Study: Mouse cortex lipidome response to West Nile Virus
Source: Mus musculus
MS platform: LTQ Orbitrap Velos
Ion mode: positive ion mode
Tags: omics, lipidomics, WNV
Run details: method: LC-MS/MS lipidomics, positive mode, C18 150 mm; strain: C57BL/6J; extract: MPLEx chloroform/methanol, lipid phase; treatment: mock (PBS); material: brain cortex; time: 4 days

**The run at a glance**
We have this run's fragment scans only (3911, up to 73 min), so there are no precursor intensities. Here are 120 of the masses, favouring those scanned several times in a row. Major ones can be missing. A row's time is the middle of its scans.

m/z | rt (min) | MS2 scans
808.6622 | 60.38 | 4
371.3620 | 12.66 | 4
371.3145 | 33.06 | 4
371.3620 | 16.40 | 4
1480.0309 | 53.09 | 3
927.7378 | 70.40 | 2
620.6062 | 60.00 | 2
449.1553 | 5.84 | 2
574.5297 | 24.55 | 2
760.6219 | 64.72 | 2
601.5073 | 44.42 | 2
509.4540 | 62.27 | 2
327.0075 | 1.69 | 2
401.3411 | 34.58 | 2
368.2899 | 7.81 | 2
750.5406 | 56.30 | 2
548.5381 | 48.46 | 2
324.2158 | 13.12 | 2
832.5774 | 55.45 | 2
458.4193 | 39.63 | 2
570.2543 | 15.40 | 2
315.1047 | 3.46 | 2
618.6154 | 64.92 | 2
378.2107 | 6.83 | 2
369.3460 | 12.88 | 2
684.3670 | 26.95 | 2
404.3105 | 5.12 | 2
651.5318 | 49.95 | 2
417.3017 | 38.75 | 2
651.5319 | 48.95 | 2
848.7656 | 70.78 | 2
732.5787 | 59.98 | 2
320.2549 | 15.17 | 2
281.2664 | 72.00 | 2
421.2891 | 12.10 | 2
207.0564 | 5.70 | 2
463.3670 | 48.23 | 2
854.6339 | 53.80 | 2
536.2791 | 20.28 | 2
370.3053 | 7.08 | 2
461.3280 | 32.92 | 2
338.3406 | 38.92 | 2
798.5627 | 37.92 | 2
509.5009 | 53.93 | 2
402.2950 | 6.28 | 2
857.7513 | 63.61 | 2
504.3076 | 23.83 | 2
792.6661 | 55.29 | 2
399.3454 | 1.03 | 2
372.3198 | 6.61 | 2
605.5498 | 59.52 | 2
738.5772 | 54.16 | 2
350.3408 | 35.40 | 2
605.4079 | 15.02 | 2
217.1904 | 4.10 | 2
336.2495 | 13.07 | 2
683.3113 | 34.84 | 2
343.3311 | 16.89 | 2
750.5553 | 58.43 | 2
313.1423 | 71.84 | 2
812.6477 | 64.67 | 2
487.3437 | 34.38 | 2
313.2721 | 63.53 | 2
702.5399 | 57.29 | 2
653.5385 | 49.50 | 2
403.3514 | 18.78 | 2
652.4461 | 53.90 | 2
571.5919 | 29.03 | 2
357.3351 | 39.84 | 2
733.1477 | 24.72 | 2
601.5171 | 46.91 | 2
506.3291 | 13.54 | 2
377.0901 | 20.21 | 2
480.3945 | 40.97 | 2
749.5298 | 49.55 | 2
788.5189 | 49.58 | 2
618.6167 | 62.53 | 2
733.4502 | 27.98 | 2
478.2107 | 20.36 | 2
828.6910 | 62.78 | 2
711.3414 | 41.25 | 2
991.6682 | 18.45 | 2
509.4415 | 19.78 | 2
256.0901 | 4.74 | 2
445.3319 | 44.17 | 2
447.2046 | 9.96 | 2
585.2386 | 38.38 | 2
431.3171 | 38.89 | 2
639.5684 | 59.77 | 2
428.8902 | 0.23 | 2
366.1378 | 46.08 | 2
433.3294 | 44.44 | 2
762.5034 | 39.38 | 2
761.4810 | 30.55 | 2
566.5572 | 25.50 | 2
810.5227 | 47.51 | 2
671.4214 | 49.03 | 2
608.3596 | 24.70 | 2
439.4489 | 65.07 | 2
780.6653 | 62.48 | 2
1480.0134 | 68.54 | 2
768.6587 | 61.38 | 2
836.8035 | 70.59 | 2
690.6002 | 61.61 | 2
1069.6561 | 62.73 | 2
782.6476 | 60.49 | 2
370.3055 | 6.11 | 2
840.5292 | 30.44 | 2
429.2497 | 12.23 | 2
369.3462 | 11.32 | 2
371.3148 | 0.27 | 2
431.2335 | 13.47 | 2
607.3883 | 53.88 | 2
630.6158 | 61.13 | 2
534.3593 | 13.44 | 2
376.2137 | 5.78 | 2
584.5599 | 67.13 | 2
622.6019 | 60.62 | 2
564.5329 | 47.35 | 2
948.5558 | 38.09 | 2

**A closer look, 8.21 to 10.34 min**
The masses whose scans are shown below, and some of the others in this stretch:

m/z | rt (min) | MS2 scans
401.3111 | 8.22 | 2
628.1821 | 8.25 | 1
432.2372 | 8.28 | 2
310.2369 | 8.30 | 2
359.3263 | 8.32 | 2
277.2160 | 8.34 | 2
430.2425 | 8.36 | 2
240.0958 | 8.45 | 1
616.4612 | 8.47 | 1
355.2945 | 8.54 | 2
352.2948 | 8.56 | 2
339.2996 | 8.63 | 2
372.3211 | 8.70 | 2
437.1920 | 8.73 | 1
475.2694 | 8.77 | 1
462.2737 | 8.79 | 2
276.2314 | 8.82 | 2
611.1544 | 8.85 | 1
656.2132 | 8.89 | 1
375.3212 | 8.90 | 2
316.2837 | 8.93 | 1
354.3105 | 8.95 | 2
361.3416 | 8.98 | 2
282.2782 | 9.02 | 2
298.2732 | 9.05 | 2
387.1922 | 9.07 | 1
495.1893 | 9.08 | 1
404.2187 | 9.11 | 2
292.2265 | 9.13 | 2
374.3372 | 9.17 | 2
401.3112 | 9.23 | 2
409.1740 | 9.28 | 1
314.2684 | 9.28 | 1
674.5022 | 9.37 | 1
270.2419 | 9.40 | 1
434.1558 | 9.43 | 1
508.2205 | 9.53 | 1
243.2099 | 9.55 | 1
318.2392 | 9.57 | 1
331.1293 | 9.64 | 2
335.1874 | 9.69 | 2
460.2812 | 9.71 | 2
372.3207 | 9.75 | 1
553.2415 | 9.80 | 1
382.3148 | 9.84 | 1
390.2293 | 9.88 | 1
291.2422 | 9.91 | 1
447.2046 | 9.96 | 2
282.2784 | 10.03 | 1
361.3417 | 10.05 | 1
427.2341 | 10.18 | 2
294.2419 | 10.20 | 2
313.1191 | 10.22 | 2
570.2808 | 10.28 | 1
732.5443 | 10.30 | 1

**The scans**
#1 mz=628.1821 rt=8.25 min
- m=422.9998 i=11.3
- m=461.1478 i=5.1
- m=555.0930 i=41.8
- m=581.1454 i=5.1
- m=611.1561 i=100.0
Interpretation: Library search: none. Formula candidates: C22H34N3O18+, score 0.51; C34H30NO11+, score 0.10. Mass differences fit NH3 to 611.1561.

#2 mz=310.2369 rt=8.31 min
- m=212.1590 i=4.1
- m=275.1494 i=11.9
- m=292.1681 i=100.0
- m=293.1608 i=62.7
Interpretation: Ion formula C18H32NO3+; adduct and structure open. This scan alone may not settle the call. Some main peaks are unassigned, so the spectrum may be mixed.

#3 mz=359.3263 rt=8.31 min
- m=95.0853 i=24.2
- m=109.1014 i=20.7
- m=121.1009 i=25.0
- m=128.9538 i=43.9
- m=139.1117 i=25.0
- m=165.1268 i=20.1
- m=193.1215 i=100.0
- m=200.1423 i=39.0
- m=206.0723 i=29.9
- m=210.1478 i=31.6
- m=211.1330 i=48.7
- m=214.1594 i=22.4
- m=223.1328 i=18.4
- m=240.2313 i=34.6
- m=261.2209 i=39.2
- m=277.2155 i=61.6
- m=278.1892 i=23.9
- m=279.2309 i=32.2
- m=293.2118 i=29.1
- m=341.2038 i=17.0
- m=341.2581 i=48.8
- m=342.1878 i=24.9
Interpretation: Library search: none. Formula: undetermined. Fragments with one fitting formula: 139.1117 C9H15O+, 121.1009 C9H13+, 109.1014 C8H13+, 95.0853 C7H11+.

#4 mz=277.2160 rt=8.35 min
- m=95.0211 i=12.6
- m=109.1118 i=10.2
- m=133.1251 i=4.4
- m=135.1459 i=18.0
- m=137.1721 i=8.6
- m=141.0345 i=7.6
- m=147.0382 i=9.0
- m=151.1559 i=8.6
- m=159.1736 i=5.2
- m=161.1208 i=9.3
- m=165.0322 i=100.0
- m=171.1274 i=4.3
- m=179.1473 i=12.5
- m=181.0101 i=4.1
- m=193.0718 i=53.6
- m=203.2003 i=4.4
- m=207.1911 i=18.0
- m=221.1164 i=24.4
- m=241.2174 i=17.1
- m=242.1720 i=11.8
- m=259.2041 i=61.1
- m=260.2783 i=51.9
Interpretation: Ion formula C18H29O2+; adduct and structure open. This scan alone may not settle the call. Some main peaks are unassigned, so the spectrum may be mixed.

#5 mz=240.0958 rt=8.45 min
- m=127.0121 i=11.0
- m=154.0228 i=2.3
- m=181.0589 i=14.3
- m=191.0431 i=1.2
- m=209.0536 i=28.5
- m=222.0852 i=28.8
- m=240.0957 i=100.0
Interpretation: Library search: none. Formula: undetermined. Mass differences fit H2O to 222.0852, CH5N to 209.0536.

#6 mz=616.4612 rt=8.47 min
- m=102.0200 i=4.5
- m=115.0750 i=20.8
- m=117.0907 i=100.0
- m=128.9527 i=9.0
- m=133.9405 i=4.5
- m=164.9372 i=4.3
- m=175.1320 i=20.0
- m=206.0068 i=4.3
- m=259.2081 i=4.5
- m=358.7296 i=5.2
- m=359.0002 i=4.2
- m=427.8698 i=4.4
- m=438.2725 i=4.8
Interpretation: Ion formula probably C30H66NO11+. This spectrum alone may not be enough to confirm it.
Possible structures for C30H62O11 [M+NH4]+ (probability): 0.22 CCCCCCCCCCOCCOCCOCCOCCOCCOCCOCCOCCOCCOCCO | 0.78 something else

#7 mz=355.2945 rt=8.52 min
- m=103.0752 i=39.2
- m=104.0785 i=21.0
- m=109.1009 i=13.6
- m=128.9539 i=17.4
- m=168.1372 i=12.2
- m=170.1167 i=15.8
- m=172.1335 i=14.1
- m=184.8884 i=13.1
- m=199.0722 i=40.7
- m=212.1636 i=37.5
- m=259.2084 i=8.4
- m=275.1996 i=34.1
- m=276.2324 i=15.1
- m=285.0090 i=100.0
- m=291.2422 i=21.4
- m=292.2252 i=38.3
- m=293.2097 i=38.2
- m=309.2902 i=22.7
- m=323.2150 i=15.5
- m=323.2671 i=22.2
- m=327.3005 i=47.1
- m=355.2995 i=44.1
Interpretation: Likely siloxane background ion.

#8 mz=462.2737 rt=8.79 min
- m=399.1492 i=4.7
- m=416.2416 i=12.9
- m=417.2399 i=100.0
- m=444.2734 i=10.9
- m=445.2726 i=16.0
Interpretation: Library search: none. Formula candidates: C28H36N3O3+, score 0.35.

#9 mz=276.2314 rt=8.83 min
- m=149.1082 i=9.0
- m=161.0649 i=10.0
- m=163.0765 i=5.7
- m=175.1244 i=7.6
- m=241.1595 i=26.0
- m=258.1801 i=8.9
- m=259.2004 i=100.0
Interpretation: Ion formula C18H30NO+; adduct and structure open. This scan alone may not settle the call. Some main peaks are unassigned, so the spectrum may be mixed.

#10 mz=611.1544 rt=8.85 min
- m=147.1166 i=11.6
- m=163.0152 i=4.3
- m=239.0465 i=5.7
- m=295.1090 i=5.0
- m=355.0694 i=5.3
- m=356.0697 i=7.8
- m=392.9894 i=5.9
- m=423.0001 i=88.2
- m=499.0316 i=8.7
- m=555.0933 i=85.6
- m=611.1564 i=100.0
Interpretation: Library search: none. Formula: undetermined. Mass differences fit C4H8 to 555.0933. Fragments with one fitting formula: 147.1166 C11H15+.

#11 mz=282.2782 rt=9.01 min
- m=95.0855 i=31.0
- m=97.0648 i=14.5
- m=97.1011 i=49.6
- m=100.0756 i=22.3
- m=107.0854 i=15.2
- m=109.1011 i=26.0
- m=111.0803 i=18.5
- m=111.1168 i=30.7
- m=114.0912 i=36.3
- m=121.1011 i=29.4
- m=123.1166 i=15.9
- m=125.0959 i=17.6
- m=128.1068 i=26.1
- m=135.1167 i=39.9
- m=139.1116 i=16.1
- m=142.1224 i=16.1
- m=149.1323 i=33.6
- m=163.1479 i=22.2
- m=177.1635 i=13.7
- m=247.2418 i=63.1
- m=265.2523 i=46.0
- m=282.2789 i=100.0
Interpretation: A weak lead: FA 18:1 amide, C18H35NO, [M+H]+.

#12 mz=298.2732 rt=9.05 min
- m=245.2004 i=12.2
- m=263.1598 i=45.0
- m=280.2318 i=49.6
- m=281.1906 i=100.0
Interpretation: Ion formula probably C18H36NO2+. Some main peaks are unassigned, so the spectrum may be mixed.

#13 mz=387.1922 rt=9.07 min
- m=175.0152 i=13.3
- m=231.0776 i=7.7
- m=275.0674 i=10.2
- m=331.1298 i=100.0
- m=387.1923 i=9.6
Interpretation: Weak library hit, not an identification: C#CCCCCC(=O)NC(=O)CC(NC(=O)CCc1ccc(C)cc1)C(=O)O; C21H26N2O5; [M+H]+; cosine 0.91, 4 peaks. Formula candidates: C19H32O6P+, score 0.35. Mass differences fit C4H8 to 331.1298.

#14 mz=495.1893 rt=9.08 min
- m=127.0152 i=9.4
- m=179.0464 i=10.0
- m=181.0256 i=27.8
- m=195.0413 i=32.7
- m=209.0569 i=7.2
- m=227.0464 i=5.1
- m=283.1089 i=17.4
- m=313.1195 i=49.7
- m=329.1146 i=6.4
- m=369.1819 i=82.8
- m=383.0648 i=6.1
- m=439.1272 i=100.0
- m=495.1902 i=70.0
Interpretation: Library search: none. Formula candidates: C21H37O9P2+, score 0.65. Top candidate: [M+H]+ of C21H36O9P2. If C21H37O9P2+: assigned ions: 439.1272 C17H29O9P2+, 369.1819 C19H30O5P+. Mass differences fit C4H8 to 439.1272.

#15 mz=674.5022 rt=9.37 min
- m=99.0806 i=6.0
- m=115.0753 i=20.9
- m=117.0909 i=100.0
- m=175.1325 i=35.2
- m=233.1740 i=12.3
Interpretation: Fragments: 175.1325 C9H19O3+, 117.0909 C6H13O2+. [M+NH4]+ of C33H68O12, probably PPG (11), CC(O)COC(C)COC(C)COC(C)COC(C)COC(C)COC(C)COC(C)COC(C)COC(C)COC(C)CO.
Possible structures for C33H68O12 [M+NH4]+ (probability): 0.71 PPG (11), CC(O)COC(C)COC(C)COC(C)COC(C)COC(C)COC(C)COC(C)COC(C)COC(C)COC(C)CO | 0.29 something else

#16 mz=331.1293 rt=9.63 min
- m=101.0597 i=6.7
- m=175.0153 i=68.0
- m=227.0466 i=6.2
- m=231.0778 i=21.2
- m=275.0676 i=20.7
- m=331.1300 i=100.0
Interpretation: Ion formula probably C15H24O6P+.
Possible structures for C15H23O6P [M+H]+ (probability): 0.15 CCCCOP(=O)(OCC1(CO)COC1)Oc1ccccc1 (in silico) | 0.85 something else

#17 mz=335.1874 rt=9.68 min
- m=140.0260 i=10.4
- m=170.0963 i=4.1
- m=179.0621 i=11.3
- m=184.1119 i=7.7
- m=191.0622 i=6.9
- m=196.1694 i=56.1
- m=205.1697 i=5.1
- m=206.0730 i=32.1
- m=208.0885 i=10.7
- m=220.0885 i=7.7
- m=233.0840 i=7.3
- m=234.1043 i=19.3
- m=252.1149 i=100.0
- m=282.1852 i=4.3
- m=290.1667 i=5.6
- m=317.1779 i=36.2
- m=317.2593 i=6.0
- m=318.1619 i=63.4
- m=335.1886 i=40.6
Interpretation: C19H28ClN2O+; most likely C19H27ClN2O as [M+H]+. No structure assigned.

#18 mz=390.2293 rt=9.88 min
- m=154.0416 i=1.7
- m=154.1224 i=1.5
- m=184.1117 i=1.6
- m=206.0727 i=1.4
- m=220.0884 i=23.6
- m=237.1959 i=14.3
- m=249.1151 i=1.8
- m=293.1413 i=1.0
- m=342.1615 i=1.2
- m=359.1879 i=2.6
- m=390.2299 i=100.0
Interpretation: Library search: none. Formula candidates: C22H33ClN3O+, score 0.19. Mass differences fit CH5N to 359.1879. Fragments with one fitting formula: 154.1224 C9H16NO+.

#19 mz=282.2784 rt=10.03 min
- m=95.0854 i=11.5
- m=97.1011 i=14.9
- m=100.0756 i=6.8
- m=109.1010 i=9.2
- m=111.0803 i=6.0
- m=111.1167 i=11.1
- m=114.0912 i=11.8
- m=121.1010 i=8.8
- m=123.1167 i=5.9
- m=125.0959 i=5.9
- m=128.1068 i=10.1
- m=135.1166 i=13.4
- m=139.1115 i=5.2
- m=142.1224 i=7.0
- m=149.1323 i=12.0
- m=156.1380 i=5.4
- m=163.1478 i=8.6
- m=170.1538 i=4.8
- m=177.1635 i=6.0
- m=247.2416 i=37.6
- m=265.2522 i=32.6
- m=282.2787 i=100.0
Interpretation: Assigned ions: 265.2522 C18H33O+, 247.2416 C18H31+, 97.1011 C7H13+. A weak lead: FA 18:1 amide, C18H35NO, [M+H]+.

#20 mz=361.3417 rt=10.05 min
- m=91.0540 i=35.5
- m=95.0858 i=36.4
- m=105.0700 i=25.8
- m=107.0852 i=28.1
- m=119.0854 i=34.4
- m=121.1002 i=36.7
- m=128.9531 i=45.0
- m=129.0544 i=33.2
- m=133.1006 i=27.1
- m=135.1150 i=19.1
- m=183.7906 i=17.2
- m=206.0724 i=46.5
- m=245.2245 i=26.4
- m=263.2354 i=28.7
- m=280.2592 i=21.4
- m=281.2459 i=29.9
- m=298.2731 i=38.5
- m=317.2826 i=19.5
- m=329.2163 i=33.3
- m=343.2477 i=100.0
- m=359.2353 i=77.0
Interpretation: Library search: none. Formula: undetermined. Fragments with one fitting formula: 129.0544 C6H9O3+, 121.1002 C9H13+, 119.0854 C9H11+, 95.0858 C7H11+, 91.0540 C7H7+. Commonly read as 91.0540 (benzyl or tropylium), though other structures fit.

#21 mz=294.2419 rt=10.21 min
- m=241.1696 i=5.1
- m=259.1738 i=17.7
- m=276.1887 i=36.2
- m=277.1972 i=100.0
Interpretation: Ion formula C18H32NO2+; adduct and structure open. This scan alone may not settle the call. Some main peaks are unassigned, so the spectrum may be mixed.

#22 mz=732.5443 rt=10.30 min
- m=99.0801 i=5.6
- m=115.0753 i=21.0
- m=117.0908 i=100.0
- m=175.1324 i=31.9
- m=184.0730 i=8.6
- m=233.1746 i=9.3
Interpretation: Fragments: 233.1746 C12H25O4+, 175.1324 C9H19O3+, 117.0908 C6H13O2+, 115.0753 C6H11O2+, 99.0801 C6H11O+. [M+NH4]+ of C36H74O13, probably PPG (12), CC(O)COC(C)COC(C)COC(C)COC(C)COC(C)COC(C)COC(C)COC(C)COC(C)COC(C)COC(C)CO. Class: Organooxygen compounds.
Possible structures for C36H74O13 [M+NH4]+ (probability): 0.88 PPG (12), CC(O)COC(C)COC(C)COC(C)COC(C)COC(C)COC(C)COC(C)COC(C)COC(C)COC(C)COC(C)CO | 0.12 something else

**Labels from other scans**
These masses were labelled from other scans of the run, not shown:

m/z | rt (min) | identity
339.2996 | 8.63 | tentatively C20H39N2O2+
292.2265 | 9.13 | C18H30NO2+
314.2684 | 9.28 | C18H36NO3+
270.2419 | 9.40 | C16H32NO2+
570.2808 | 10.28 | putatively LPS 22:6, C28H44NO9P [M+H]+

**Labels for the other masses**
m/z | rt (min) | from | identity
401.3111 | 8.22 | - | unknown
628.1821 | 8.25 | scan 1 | unknown
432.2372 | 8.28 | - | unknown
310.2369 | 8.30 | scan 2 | probably C18H32NO3+ (the spectrum may be mixed)
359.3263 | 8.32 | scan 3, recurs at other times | unknown (perhaps background, or a peak's tail)
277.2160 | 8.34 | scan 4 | probably C18H29O2+ (the spectrum may be mixed)
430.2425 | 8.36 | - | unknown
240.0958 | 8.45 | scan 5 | unknown
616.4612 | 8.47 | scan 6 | tentatively C30H66NO11+
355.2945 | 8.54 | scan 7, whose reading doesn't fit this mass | unknown
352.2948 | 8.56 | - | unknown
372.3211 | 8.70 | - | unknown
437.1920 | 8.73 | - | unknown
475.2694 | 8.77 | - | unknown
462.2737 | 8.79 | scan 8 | unknown
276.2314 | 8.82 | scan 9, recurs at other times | probably C18H30NO+ (the spectrum may be mixed) (perhaps background, or a peak's tail)
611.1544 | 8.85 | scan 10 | unknown
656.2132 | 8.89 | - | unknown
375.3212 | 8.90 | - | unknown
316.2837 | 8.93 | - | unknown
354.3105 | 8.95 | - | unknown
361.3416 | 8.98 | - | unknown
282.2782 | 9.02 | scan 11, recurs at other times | tentatively FA 18:1 amide, C18H35NO [M+H]+, usually a lab contaminant (perhaps background, or a peak's tail)
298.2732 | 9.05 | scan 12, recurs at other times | tentatively C18H36NO2+ (the spectrum may be mixed) (perhaps background, or a peak's tail)
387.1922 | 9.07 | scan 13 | unknown
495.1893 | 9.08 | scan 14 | unknown
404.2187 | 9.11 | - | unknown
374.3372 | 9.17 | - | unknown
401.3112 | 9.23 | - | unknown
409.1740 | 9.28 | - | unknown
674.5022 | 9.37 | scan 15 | likely PPG (11), C33H68O12 [M+NH4]+, usually a lab contaminant
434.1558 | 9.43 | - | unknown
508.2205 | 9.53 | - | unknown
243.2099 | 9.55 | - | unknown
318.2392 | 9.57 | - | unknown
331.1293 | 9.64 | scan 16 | tentatively C15H24O6P+
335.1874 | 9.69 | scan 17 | probably C19H27ClN2O [M+H]+
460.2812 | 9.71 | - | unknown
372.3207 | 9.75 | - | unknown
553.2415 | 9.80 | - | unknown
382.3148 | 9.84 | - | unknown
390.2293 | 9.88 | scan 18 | unknown
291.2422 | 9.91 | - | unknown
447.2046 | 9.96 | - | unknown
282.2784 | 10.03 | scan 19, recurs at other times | tentatively FA 18:1 amide, C18H35NO [M+H]+, usually a lab contaminant (perhaps background, or a peak's tail)
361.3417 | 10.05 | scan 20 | unknown
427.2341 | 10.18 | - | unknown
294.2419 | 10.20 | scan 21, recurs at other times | probably C18H32NO2+ (the spectrum may be mixed) (perhaps background, or a peak's tail)
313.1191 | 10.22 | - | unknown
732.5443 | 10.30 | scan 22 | likely PPG (12), C36H74O13 [M+NH4]+, usually a lab contaminant